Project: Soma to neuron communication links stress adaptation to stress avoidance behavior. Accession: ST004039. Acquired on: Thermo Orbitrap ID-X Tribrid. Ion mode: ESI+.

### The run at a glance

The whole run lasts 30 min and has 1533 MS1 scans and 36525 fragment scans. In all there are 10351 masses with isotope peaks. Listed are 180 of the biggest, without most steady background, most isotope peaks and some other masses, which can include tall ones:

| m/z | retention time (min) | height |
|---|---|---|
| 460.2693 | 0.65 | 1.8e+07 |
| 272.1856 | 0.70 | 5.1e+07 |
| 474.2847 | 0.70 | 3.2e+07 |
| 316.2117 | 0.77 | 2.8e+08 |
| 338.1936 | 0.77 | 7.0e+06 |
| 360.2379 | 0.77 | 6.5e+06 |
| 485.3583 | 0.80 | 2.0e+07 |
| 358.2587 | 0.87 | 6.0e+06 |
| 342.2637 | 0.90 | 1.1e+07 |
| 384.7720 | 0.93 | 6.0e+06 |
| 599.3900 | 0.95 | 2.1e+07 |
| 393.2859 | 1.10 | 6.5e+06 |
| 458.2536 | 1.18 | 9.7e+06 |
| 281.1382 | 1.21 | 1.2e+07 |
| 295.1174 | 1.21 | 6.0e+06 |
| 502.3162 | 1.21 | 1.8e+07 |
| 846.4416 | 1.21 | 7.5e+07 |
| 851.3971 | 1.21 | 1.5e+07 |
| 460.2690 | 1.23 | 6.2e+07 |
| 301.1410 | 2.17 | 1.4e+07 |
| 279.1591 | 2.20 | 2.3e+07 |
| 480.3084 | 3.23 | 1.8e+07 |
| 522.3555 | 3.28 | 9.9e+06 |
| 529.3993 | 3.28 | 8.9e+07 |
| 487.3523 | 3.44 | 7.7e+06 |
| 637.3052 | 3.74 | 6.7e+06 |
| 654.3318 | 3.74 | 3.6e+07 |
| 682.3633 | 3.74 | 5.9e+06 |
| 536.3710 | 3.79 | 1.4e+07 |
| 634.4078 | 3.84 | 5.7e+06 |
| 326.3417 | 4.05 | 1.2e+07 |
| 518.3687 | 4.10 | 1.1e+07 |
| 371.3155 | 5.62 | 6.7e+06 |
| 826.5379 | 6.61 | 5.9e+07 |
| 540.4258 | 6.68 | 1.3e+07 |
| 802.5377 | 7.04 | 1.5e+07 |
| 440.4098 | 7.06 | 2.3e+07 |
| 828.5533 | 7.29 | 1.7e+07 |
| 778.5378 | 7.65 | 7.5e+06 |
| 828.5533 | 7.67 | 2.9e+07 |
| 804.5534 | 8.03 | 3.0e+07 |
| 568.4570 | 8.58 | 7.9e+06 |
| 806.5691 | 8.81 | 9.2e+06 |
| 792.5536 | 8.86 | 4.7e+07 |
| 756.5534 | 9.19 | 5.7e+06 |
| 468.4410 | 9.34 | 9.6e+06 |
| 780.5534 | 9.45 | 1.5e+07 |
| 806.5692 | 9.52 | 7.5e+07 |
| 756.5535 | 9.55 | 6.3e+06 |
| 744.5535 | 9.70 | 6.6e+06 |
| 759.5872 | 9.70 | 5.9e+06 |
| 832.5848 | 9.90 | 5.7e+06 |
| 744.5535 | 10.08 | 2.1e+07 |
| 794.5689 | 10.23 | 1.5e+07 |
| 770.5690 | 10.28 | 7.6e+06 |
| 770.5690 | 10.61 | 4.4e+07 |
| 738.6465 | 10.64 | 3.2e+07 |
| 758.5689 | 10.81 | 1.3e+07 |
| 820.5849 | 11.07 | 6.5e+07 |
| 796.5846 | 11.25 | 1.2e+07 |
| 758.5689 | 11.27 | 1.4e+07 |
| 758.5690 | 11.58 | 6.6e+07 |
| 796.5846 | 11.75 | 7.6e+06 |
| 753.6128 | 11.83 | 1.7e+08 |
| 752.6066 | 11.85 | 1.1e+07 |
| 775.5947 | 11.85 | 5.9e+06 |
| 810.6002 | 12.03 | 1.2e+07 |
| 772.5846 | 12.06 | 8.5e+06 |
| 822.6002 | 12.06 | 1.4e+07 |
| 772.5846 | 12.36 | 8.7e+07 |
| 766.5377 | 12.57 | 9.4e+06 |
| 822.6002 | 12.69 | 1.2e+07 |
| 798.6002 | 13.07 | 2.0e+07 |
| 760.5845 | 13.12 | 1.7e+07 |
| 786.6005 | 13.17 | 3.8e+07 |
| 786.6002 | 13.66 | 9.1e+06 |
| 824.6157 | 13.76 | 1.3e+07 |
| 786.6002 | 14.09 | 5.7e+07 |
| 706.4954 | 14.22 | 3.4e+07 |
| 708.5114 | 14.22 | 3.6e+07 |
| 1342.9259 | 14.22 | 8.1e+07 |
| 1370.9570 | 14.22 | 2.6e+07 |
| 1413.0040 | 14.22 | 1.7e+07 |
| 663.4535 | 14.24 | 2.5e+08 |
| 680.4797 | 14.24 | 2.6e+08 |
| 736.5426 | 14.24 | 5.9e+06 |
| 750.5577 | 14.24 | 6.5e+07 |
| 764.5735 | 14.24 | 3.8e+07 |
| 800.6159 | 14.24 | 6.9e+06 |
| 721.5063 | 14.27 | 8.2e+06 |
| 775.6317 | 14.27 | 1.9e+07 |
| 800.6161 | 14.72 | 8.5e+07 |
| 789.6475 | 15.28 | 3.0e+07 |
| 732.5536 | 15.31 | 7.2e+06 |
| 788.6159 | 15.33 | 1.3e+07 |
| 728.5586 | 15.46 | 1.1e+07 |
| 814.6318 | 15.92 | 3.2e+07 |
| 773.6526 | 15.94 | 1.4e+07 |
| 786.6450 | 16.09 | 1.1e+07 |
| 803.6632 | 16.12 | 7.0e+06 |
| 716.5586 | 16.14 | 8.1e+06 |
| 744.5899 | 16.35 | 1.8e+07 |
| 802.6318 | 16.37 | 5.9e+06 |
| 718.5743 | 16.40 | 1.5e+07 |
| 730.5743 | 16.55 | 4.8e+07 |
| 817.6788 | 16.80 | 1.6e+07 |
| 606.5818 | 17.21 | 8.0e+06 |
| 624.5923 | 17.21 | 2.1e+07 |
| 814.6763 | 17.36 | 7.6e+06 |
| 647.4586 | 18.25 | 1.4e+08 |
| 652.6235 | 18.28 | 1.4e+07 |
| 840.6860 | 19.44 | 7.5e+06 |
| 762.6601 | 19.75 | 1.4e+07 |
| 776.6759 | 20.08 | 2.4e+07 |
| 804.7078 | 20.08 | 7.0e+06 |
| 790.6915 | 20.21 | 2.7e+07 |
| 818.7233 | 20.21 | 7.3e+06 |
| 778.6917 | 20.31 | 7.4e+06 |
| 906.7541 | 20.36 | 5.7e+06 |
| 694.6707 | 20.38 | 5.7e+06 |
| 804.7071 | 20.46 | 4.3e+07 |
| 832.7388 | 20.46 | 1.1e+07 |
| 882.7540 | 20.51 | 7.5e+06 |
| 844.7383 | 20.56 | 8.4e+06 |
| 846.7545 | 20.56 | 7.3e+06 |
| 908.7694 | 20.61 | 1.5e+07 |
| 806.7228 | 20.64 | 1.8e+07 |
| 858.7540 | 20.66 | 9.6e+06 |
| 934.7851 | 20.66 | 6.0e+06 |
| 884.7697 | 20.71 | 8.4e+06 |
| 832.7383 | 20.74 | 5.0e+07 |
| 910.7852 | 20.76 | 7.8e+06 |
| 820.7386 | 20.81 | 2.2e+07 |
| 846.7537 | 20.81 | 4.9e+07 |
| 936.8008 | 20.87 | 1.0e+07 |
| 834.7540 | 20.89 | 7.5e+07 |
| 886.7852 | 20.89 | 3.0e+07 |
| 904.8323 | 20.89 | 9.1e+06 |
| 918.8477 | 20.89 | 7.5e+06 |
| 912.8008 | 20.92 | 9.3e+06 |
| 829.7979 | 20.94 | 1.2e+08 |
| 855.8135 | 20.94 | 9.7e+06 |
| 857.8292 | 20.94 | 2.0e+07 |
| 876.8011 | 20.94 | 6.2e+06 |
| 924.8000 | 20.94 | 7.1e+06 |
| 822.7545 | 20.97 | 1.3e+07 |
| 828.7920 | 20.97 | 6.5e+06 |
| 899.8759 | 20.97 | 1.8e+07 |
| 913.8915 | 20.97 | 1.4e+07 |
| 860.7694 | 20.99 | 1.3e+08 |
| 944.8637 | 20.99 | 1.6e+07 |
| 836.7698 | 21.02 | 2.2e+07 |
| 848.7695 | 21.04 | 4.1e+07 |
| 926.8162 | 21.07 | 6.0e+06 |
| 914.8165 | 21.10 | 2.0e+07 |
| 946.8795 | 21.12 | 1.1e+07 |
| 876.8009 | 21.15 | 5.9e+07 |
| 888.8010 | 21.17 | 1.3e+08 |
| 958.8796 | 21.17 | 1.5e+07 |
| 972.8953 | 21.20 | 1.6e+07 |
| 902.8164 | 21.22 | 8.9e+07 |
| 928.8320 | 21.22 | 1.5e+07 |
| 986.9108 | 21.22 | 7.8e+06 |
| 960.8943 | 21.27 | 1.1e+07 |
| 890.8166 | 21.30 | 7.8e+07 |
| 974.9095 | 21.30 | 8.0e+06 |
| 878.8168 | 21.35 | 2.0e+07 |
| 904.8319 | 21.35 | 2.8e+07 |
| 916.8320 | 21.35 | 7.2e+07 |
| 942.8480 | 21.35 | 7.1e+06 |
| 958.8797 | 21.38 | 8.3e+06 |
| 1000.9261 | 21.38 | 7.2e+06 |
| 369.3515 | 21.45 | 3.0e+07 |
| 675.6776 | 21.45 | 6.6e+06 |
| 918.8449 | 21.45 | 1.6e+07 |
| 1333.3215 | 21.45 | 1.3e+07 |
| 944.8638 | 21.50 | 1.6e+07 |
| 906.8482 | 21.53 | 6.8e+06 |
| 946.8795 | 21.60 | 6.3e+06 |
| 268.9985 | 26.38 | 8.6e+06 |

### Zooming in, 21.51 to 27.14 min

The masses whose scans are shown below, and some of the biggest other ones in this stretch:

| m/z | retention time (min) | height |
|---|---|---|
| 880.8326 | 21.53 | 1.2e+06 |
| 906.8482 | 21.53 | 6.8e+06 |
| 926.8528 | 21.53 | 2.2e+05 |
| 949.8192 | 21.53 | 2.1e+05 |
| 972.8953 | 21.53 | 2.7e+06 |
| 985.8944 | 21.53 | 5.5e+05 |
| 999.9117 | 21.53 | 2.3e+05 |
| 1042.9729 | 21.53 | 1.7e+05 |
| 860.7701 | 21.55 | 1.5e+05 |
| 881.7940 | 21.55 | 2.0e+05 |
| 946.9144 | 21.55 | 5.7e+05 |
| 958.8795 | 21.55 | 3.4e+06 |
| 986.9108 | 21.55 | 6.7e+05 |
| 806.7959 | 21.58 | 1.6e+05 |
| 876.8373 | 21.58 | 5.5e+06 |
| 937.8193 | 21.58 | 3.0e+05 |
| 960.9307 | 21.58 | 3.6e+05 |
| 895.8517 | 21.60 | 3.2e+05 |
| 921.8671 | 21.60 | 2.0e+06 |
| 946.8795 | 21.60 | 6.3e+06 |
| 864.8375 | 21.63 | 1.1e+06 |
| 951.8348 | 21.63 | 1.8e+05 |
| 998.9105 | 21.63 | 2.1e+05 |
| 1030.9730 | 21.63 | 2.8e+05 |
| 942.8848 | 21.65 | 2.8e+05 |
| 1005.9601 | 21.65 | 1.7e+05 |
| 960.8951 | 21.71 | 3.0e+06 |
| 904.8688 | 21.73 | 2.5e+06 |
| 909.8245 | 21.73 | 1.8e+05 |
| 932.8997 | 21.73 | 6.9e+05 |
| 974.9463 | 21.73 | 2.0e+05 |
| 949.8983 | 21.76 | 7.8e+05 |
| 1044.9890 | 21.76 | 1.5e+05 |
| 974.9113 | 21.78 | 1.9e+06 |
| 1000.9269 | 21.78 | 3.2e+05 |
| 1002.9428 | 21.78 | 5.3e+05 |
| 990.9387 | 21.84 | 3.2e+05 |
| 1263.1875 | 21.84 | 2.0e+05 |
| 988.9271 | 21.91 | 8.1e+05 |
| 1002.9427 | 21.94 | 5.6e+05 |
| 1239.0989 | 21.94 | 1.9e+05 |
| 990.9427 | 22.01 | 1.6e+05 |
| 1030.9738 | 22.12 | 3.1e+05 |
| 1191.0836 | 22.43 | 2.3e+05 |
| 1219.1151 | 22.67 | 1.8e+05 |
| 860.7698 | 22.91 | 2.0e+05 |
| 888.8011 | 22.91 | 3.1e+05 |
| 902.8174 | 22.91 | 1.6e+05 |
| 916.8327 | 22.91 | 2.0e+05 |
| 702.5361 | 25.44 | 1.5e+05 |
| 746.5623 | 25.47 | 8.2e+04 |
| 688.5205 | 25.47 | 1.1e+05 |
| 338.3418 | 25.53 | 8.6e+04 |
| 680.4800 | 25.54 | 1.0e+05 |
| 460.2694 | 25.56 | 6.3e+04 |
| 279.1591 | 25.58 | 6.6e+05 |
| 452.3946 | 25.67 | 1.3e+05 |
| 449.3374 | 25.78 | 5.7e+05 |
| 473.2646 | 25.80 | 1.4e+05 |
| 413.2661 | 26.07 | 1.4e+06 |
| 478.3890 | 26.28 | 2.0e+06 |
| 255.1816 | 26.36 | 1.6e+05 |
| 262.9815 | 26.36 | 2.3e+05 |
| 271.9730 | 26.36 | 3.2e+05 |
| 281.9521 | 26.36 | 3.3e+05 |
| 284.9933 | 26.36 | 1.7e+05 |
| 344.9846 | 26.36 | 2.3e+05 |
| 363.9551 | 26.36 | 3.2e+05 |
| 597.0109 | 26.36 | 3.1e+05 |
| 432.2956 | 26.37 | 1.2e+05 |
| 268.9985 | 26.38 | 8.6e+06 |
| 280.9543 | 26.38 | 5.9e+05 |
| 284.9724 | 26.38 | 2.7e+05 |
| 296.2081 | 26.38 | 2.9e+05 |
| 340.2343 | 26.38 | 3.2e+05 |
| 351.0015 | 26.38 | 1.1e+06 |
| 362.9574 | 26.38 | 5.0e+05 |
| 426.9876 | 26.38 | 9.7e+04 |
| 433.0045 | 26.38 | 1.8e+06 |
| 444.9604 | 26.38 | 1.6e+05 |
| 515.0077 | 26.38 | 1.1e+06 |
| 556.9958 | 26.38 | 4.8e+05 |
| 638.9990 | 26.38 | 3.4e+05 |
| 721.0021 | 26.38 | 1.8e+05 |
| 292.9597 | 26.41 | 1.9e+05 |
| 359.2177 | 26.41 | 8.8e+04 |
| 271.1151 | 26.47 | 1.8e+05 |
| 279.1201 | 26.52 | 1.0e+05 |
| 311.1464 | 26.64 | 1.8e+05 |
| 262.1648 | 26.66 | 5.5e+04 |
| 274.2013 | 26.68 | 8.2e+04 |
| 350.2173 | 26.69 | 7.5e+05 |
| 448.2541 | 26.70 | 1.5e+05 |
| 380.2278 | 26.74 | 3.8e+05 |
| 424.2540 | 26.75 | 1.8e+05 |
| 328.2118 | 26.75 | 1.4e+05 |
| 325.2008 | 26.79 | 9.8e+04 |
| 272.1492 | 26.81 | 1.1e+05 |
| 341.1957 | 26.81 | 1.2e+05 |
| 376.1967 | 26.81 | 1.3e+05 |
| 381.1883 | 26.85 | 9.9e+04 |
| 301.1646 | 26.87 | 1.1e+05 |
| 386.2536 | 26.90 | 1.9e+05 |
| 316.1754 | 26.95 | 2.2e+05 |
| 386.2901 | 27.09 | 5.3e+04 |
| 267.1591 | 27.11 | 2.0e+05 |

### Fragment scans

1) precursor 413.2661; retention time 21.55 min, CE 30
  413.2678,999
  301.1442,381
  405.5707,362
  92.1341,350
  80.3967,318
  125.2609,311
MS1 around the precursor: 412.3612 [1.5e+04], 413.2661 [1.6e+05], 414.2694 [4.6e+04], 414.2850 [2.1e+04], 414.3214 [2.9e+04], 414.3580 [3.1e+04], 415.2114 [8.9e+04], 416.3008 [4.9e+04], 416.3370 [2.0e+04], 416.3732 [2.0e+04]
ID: Best ion formula, uncertain: C24H38NaO4+. A better scan would help confirm this. Much of the strong signal is not assigned to this ion.

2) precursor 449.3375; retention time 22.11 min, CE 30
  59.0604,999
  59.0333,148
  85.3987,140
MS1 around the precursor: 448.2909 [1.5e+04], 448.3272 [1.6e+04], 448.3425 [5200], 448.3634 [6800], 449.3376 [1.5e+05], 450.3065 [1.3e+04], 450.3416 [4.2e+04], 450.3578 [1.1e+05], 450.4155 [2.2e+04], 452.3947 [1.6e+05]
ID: Best ion formula, uncertain: C26H45N2O4+. A better scan would help confirm this.
Assigned peaks:
- 59.0604 = C2H7N2+

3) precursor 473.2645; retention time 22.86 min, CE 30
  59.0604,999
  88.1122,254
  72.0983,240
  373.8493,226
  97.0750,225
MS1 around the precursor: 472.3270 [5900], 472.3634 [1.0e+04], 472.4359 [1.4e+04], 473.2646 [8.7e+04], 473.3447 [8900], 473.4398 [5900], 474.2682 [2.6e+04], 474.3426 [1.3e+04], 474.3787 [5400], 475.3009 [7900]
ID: Candidate ion formulas, none certain: C26H37N2O6+ 0.33. Fragments with one fitting formula: 88.1122 C5H14N+, 59.0604 C2H7N2+.

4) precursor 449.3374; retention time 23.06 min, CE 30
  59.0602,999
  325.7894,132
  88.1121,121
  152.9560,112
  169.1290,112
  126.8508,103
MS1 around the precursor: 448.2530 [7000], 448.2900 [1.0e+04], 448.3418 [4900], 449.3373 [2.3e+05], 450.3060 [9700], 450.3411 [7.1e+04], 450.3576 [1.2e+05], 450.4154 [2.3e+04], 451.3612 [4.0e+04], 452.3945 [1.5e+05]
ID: Best ion formula, uncertain: C26H45N2O4+. A better scan would help confirm this.
Assigned peaks:
- 88.1121 = C5H14N+
- 59.0602 = C2H7N2+

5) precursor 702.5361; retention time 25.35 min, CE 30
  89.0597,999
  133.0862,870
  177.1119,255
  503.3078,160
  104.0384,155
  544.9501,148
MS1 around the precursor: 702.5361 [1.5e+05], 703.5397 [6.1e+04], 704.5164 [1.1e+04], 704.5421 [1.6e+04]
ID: Best ion formula, uncertain: C35H76NO12+.
Assigned peaks:
- 177.1119 = C8H17O4+
- 133.0862 = C6H13O3+
- 89.0597 = C4H9O2+
Ranked candidates for C35H72O12 [M+NH4]+:
- CCCCCCCCCCCCCOCCOCCOCCOCCOCCOCCOCCOCCOCCOCCOCCO (41%)
- not listed (59%)

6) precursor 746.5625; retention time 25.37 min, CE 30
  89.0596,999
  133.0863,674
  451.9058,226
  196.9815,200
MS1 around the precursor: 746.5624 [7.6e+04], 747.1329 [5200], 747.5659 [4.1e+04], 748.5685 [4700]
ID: Likely formula C37H76O13 ([M+NH4]+, ion C37H80NO13+).
Assigned peaks:
- 133.0863 = C6H13O3+
- 89.0596 = C4H9O2+
Ranked candidates for C37H76O13 [M+NH4]+:
- CCCCCCCCCCCCCOCCOCCOCCOCCOCCOCCOCCOCCOCCOCCOCCOCCO (18%)
- not listed (82%)

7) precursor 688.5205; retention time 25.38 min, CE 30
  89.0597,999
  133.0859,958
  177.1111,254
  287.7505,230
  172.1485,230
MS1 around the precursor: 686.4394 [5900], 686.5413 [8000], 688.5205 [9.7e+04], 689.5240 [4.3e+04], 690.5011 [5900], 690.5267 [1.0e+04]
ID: [M+NH4]+ of C34H70O12; a weak lead is CCCCCCCCCCCCOCCOCCOCCOCCOCCOCCOCCOCCOCCOCCOCCO or something close to it.
Assigned peaks:
- 177.1111 = C8H17O4+
- 133.0859 = C6H13O3+
- 89.0597 = C4H9O2+

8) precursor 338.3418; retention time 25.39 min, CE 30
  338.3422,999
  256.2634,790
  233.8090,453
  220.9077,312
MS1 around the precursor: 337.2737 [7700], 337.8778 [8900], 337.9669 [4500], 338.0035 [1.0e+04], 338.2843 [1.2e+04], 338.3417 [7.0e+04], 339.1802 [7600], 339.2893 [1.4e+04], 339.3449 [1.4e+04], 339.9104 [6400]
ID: Best ion formula, uncertain: C22H44NO+.
Assigned peaks:
- 338.3422 = C22H44NO+ precursor
- 256.2634 = C16H34NO+ (C6H10 lost)

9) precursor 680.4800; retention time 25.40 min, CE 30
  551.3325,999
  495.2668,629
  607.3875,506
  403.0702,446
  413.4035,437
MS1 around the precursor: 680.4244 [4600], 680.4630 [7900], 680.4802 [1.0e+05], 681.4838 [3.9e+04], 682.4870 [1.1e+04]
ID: Best ion formula, uncertain: C42H67NO4P+.

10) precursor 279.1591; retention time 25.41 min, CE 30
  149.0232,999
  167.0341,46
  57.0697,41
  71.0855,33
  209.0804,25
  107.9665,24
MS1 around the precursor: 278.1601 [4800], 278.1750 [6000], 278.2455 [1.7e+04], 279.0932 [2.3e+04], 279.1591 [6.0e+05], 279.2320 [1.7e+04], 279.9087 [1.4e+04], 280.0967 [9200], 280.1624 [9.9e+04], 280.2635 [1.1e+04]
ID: Tentatively MEHP, CCCCC(CC)COC(=O)c1ccccc1C(=O)O (C16H22O4, [M+H]+).
Assigned peaks:
- 167.0341 = C8H7O4+
- 149.0232 = C8H5O3+
- 57.0697 = C4H9+
Ranked candidates for C16H22O4 [M+H]+:
- MEHP, CCCCC(CC)COC(=O)c1ccccc1C(=O)O (66%)
- Octyl hydrogen phthalate, CCCCCCCCOC(=O)c1ccccc1C(=O)O (4%)
- not listed (30%)

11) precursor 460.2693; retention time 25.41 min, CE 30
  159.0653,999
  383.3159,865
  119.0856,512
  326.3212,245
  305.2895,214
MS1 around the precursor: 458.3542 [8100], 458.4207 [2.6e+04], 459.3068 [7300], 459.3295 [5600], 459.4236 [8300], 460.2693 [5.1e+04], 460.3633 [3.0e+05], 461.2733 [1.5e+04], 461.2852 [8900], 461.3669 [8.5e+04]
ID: Best ion formula, uncertain: C26H38NO6+. The spectrum may be mixed.
Assigned peaks:
- 159.0653 = C7H11O4+
- 119.0856 = C9H11+

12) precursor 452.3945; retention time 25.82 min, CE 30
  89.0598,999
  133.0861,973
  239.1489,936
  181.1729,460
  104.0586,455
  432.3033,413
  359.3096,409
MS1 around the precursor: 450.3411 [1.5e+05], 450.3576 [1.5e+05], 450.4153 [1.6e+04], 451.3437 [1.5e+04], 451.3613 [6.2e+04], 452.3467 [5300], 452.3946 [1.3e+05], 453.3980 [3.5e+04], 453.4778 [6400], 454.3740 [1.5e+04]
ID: Likely formula C24H50O6 ([M+NH4]+, ion C24H54NO6+).
Assigned peaks:
- 239.1489 = C10H23O6+

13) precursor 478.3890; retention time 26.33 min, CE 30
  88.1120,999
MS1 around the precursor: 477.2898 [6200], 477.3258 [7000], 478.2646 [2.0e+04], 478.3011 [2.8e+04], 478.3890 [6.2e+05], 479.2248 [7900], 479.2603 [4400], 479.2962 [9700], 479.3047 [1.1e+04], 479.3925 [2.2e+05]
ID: Composition C29H52NO4+; not identified further.
Assigned peaks:
- 88.1120 = C5H14N+

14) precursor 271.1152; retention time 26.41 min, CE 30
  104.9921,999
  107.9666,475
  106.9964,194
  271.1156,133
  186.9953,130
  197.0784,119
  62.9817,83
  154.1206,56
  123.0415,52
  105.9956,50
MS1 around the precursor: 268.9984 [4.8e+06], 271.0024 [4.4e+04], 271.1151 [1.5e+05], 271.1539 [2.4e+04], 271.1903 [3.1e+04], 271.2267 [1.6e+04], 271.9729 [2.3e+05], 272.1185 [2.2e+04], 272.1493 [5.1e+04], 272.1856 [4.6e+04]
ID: Best ion formula, uncertain: C11H20NaO6+. The call may need more than this one scan. Much of the strong signal is not assigned to this ion.

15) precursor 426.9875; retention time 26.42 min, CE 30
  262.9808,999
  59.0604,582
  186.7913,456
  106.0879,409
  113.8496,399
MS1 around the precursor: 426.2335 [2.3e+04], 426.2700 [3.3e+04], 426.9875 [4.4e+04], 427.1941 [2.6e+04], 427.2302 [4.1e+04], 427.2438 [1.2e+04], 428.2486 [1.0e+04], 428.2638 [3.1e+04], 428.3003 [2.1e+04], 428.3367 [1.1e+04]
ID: Reads as inorganic or metal-containing ion. The spectrum may be mixed.

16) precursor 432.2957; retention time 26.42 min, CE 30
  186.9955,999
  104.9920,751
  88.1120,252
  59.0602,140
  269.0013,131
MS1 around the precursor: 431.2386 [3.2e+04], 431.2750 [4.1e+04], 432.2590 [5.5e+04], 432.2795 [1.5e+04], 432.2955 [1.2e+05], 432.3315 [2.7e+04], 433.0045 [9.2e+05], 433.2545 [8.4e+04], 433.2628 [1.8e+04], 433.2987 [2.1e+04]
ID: Fragments with one fitting formula: 88.1120 C5H14N+, 59.0602 C2H7N2+. The spectrum may be mixed.

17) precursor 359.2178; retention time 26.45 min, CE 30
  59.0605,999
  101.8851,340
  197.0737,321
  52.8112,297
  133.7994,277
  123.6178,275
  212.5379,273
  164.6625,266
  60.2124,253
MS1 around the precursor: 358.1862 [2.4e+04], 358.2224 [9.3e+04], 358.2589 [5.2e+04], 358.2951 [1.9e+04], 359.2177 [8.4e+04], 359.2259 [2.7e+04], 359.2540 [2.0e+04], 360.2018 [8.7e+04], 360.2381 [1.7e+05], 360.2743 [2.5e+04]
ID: Best ion formula, uncertain: C17H31N2O6+. Another ion of the same compound would help confirm this. Much of the strong signal is not assigned to this ion. The spectrum may be mixed.

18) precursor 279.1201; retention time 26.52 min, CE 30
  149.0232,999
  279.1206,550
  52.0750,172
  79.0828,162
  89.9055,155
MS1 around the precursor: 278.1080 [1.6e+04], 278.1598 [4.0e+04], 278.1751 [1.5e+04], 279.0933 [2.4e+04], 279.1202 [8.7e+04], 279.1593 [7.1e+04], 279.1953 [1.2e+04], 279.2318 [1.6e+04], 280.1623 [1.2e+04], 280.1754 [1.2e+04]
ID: Likely formula C13H20O5 ([M+Na]+, ion C13H20NaO5+). Another ion of the same compound would help confirm this.
Assigned peaks:
- 279.1206 = C13H20NaO5+ precursor
- 149.0232 = C8H5O3+

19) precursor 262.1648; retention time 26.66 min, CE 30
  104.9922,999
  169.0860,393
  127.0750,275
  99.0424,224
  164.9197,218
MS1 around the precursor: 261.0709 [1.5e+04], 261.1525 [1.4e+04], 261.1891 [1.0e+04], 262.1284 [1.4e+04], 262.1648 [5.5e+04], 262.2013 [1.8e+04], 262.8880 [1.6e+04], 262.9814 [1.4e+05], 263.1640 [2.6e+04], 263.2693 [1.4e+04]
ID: Best ion formula, uncertain: C12H24NO5+. The call may need more than this one scan. Much of the strong signal is not assigned to this ion.

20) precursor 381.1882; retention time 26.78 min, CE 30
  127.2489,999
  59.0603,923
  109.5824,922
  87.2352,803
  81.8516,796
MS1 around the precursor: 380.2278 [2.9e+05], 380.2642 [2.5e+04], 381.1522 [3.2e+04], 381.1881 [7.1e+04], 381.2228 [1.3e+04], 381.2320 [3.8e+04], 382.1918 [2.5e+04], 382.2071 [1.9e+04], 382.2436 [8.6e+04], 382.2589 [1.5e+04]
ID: Best ion formula, uncertain: C18H30NaO7+. Another ion of the same compound would help confirm this. Much of the strong signal is not assigned to this ion. The spectrum may be mixed.

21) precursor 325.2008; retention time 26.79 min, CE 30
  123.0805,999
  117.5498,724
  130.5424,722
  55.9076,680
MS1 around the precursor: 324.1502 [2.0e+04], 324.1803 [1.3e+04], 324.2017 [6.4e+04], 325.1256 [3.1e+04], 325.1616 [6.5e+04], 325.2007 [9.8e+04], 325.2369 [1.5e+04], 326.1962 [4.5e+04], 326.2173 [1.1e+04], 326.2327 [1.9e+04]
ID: Best ion formula, uncertain: C18H29O5+. Another ion of the same compound would help confirm this. Much of the strong signal is not assigned to this ion. The spectrum may be mixed.

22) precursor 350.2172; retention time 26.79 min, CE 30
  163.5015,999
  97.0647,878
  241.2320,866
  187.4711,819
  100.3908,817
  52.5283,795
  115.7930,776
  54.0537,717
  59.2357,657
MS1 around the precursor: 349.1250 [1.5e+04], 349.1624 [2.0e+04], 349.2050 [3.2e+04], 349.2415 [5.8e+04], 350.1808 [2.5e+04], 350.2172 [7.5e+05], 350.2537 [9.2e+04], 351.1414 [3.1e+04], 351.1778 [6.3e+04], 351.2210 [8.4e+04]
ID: Composition C16H32NO7+; not identified further. A better scan would help confirm this. Much of the strong signal is not assigned to this ion.

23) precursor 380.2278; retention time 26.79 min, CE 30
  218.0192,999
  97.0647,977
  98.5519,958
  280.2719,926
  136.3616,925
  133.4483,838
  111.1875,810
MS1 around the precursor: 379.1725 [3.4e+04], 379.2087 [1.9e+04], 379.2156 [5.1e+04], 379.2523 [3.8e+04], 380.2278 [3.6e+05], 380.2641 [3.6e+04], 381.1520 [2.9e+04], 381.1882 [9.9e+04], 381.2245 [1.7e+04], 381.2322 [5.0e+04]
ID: Composition C17H34NO8+; not identified further. A better scan would help confirm this. Much of the strong signal is not assigned to this ion.

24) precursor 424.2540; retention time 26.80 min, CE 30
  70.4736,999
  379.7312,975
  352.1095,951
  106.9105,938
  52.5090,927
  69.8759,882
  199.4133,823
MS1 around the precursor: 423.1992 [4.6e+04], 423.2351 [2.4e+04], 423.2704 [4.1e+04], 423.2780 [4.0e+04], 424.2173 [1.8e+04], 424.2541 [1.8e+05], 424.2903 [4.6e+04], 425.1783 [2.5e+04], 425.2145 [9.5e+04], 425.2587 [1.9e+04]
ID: Best ion formula, uncertain: C19H38NO9+. Another ion of the same compound would help confirm this. Much of the strong signal is not assigned to this ion.

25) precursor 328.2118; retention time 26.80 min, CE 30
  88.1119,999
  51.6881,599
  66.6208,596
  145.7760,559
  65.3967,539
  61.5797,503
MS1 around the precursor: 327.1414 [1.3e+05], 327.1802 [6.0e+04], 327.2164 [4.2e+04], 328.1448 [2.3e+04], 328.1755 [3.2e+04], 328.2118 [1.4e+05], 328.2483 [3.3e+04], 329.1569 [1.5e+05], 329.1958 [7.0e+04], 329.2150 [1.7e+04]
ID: Best ion formula, uncertain: C17H30NO5+. A better scan would help confirm this. Much of the strong signal is not assigned to this ion. The spectrum may be mixed.

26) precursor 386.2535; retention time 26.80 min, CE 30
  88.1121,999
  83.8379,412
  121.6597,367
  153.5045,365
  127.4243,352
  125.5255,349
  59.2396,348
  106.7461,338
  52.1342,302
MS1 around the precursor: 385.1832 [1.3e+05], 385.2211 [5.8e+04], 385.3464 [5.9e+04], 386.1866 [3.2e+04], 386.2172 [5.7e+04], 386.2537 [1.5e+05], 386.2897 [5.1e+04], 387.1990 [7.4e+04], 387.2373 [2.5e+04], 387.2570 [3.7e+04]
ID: Best ion formula, uncertain: C20H36NO6+. A better scan would help confirm this. Much of the strong signal is not assigned to this ion. The spectrum may be mixed.

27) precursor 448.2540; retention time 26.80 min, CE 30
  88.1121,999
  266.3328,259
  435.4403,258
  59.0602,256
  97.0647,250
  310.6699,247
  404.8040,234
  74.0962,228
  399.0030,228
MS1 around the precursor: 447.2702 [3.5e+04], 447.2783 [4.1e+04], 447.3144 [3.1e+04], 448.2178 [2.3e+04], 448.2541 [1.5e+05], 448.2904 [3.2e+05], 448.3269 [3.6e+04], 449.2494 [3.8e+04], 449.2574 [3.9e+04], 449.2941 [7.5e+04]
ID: Fragments with one fitting formula: 97.0647 C6H9O+, 88.1121 C5H14N+, 74.0962 C4H12N+, 59.0602 C2H7N2+. The spectrum may be mixed.

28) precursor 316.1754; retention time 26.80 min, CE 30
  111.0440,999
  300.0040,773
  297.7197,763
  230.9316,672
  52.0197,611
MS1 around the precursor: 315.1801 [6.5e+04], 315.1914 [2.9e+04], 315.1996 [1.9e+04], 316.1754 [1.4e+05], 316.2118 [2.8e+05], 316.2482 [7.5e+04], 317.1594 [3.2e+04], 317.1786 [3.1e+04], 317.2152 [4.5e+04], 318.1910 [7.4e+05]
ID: Composition C15H26NO6+; not identified further. A better scan would help confirm this. The spectrum may be mixed.

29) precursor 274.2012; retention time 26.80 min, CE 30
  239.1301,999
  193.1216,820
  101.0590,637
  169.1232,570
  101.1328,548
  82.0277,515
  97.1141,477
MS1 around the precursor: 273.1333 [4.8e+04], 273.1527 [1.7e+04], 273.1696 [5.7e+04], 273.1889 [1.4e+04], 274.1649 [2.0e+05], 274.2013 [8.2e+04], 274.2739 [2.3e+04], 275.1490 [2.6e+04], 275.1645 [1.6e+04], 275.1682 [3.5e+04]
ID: Best ion formula, uncertain: C14H28NO4+. A better scan would help confirm this. The spectrum may be mixed.
Assigned peaks:
- 193.1216 = C12H17O2+
- 101.1328 = C7H17+
- 101.0590 = C5H9O2+
- 82.0277 = C4H4NO+

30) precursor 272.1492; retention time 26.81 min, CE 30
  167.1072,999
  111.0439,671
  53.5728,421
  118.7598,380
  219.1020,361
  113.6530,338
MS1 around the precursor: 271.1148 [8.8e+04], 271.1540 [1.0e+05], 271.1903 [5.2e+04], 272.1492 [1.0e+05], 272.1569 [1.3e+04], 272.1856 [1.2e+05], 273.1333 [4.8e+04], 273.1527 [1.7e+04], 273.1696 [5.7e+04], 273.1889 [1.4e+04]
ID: Composition C13H22NO5+; not identified further. The spectrum may be mixed.
Assigned peaks:
- 219.1020 = C13H15O3+ (2 H2O + NH3 lost)
- 167.1072 = C10H15O2+
- 111.0439 = C6H7O2+

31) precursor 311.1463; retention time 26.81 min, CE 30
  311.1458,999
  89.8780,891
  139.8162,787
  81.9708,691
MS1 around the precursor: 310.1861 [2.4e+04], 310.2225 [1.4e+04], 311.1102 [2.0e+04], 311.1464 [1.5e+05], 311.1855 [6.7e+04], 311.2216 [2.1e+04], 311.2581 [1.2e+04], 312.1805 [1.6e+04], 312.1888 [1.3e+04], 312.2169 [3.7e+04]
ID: Best ion formula, uncertain: C14H24NaO6+. Another ion of the same compound would help confirm this. Much of the strong signal is not assigned to this ion.

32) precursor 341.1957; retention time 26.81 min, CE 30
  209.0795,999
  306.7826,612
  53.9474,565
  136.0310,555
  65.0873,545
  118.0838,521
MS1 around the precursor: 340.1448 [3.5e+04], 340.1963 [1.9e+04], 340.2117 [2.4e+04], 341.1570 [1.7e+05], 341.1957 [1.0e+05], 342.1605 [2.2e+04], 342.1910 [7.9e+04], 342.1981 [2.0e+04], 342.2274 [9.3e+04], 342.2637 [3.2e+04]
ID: Best ion formula, uncertain: C18H29O6+. A better scan would help confirm this. The spectrum may be mixed.

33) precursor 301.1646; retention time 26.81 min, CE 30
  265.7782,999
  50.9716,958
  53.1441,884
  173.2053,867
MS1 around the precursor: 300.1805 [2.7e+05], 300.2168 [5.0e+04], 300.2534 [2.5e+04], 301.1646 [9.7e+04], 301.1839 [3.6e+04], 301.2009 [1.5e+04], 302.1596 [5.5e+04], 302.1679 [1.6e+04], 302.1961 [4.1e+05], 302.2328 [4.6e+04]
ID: Best ion formula, uncertain: C15H25O6+. Another ion of the same compound would help confirm this. Much of the strong signal is not assigned to this ion.

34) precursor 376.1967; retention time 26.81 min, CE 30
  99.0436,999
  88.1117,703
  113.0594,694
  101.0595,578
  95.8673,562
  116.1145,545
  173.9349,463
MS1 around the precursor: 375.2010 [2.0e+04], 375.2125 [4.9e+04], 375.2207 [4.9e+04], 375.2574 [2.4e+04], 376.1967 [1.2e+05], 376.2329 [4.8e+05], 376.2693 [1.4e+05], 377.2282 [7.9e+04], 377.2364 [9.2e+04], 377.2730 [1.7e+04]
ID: Best ion formula, uncertain: C17H30NO8+. A better scan would help confirm this. The spectrum may be mixed.
Assigned peaks:
- 113.0594 = C6H9O2+
- 101.0595 = C5H9O2+
- 99.0436 = C5H7O2+

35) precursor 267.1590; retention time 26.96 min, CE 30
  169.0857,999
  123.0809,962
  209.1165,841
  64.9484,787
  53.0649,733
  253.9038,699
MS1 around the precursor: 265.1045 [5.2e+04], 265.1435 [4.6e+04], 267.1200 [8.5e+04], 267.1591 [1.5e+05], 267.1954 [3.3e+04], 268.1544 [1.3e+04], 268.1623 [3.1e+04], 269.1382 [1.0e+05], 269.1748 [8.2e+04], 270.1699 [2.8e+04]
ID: Composition C15H23O4+; not identified further.
Assigned peaks:
- 209.1165 = C12H17O3+ (C3H6O lost)
- 169.0857 = C9H13O3+ (C6H10O lost)
- 123.0809 = C8H11O+

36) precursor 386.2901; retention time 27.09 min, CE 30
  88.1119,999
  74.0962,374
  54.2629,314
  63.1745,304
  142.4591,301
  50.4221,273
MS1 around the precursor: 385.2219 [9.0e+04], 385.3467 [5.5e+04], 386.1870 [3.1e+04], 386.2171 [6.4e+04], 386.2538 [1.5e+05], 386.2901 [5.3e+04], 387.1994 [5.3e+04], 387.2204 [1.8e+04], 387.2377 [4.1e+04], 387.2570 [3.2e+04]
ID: Best ion formula, uncertain: C21H40NO5+. A better scan would help confirm this. The spectrum may be mixed.
Assigned peaks:
- 88.1119 = C5H14N+
- 74.0962 = C4H12N+
Ranked candidates for C21H36O5 [M+NH4]+:
- Carboprost, CCCCCC(C)(O)C=CC1C(O)CC(O)C1CC=CCCCC(=O)O (21%)
- not listed (79%)

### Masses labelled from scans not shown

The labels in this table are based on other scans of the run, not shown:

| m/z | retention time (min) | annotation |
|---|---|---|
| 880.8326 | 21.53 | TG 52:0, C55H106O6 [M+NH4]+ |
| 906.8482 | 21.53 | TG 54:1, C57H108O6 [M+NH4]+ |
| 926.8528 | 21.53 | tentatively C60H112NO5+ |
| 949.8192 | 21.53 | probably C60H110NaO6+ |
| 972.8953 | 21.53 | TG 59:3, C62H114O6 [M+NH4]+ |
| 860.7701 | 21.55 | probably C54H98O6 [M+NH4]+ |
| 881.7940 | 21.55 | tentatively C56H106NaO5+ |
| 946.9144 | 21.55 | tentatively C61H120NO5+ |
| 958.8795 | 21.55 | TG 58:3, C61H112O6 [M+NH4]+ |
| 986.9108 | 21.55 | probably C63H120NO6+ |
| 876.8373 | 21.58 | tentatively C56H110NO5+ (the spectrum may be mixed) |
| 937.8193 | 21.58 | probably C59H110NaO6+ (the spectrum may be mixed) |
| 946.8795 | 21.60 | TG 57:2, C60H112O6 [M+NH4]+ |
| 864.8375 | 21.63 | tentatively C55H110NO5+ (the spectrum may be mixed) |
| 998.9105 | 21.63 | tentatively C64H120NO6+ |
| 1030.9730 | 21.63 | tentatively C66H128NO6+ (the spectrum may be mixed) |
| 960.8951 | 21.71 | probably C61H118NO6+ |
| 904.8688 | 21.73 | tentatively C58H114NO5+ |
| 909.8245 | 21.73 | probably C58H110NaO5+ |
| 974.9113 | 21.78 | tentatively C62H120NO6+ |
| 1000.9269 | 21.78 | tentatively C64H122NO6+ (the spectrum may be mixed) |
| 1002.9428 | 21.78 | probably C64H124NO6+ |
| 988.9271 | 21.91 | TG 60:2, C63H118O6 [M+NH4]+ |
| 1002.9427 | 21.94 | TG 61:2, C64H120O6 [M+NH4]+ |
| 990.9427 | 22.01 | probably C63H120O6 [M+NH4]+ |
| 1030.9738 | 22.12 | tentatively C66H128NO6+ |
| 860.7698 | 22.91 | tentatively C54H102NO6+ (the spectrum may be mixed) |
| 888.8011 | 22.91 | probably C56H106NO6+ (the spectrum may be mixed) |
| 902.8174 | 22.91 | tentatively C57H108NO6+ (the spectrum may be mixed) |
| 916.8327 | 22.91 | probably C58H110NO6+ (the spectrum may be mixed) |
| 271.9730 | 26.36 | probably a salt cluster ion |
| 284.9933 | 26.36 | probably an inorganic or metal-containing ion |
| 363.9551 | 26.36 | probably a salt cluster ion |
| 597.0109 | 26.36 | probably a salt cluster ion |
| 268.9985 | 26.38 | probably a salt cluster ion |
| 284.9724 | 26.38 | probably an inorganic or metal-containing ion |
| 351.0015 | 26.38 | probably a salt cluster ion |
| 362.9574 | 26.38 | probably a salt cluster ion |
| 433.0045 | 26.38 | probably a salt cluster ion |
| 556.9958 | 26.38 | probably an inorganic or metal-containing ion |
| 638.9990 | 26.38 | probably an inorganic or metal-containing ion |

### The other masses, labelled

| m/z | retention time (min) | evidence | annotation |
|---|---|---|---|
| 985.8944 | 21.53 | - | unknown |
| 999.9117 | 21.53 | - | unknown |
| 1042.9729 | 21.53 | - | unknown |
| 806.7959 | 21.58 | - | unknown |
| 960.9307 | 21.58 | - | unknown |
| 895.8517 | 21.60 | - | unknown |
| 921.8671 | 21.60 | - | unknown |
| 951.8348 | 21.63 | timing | probably [M+Na]+ of the molecule that gives 946.8795 (TG 57:2) |
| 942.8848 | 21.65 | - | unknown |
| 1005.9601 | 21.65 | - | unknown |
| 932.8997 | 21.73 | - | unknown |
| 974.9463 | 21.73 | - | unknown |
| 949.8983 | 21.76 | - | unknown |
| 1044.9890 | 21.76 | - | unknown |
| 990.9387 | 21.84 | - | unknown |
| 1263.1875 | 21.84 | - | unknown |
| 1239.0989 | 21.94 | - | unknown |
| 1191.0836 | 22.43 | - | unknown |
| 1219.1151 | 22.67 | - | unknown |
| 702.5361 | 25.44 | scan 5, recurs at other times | tentatively C35H76NO12+ (perhaps background, or a peak's tail) |
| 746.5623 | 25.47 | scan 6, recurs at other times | probably C37H76O13 [M+NH4]+ (perhaps background, or a peak's tail) |
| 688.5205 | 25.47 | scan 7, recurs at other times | tentatively CCCCCCCCCCCCOCCOCCOCCOCCOCCOCCOCCOCCOCCOCCOCCO or an isomer, C34H70O12 [M+NH4]+, usually a lab contaminant (perhaps background, or a peak's tail) |
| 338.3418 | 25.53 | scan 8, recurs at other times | tentatively C22H44NO+ (perhaps background, or a peak's tail) |
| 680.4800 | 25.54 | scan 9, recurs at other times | tentatively C42H67NO4P+ (perhaps background, or a peak's tail) |
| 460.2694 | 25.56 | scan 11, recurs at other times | tentatively C26H38NO6+ (the spectrum may be mixed) (perhaps background, or a peak's tail) |
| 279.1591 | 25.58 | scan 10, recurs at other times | tentatively MEHP, C16H22O4 [M+H]+, usually a lab contaminant (perhaps background, or a peak's tail) |
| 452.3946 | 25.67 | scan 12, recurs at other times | probably C24H50O6 [M+NH4]+ (perhaps background, or a peak's tail) |
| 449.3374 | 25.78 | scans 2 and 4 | tentatively C26H45N2O4+ |
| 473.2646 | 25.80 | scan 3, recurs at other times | unknown (perhaps background, or a peak's tail) |
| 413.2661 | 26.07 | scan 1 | tentatively C24H38NaO4+ (the spectrum may be mixed) |
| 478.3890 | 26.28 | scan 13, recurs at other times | C29H52NO4+ (perhaps background, or a peak's tail) |
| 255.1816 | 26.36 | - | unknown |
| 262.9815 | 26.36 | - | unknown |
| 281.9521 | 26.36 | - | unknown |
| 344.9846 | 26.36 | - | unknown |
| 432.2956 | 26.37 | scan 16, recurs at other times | unknown (perhaps background, or a peak's tail) |
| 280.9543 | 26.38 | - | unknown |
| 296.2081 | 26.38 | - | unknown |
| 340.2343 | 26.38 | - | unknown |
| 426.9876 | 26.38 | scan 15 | probably an inorganic or metal-containing ion |
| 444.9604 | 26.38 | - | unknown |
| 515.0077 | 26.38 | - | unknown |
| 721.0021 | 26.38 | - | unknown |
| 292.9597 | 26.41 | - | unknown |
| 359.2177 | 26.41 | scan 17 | tentatively C17H31N2O6+ (the spectrum may be mixed) |
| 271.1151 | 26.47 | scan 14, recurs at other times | tentatively C11H20NaO6+ (the spectrum may be mixed) (perhaps background, or a peak's tail) |
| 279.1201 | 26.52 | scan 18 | probably C13H20O5 [M+Na]+ |
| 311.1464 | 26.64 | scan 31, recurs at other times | tentatively C14H24NaO6+ (the spectrum may be mixed) (perhaps background, or a peak's tail) |
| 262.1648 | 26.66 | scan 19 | tentatively C12H24NO5+ (the spectrum may be mixed) |
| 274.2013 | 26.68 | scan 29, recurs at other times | tentatively C14H28NO4+ (the spectrum may be mixed) (perhaps background, or a peak's tail) |
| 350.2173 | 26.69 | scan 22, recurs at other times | probably C16H32NO7+ (the spectrum may be mixed) (perhaps background, or a peak's tail) |
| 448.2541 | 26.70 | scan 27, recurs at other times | unknown (perhaps background, or a peak's tail) |
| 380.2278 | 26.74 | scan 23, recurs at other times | probably C17H34NO8+ (the spectrum may be mixed) (perhaps background, or a peak's tail) |
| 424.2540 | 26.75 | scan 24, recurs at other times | tentatively C19H38NO9+ (the spectrum may be mixed) (perhaps background, or a peak's tail) |
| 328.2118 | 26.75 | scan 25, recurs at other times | tentatively C17H30NO5+ (the spectrum may be mixed) (perhaps background, or a peak's tail) |
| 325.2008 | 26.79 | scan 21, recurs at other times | tentatively C18H29O5+ (the spectrum may be mixed) (perhaps background, or a peak's tail) |
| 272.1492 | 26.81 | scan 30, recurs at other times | C13H22NO5+ (the spectrum may be mixed) (perhaps background, or a peak's tail) |
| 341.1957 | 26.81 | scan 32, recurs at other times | tentatively C18H29O6+ (the spectrum may be mixed) (perhaps background, or a peak's tail) |
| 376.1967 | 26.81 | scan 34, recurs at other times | tentatively C17H30NO8+ (the spectrum may be mixed) (perhaps background, or a peak's tail) |
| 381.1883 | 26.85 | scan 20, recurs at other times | tentatively C18H30NaO7+ (the spectrum may be mixed) (perhaps background, or a peak's tail) |
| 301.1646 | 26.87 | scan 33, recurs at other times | tentatively C15H25O6+ (the spectrum may be mixed) (perhaps background, or a peak's tail) |
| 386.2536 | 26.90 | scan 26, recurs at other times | tentatively C20H36NO6+ (the spectrum may be mixed) (perhaps background, or a peak's tail) |
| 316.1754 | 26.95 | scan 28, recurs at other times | probably C15H26NO6+ (the spectrum may be mixed) (perhaps background, or a peak's tail) |
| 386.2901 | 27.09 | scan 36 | tentatively C21H40NO5+ (the spectrum may be mixed) |
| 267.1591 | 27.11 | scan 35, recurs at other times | C15H23O4+ (perhaps background, or a peak's tail) |

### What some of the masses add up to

- At 21.60 min, 2 masses probably come from one molecule, TG 57:2 (C60H112O6): 946.8795 [M+NH4]+ and 951.8348 [M+Na]+.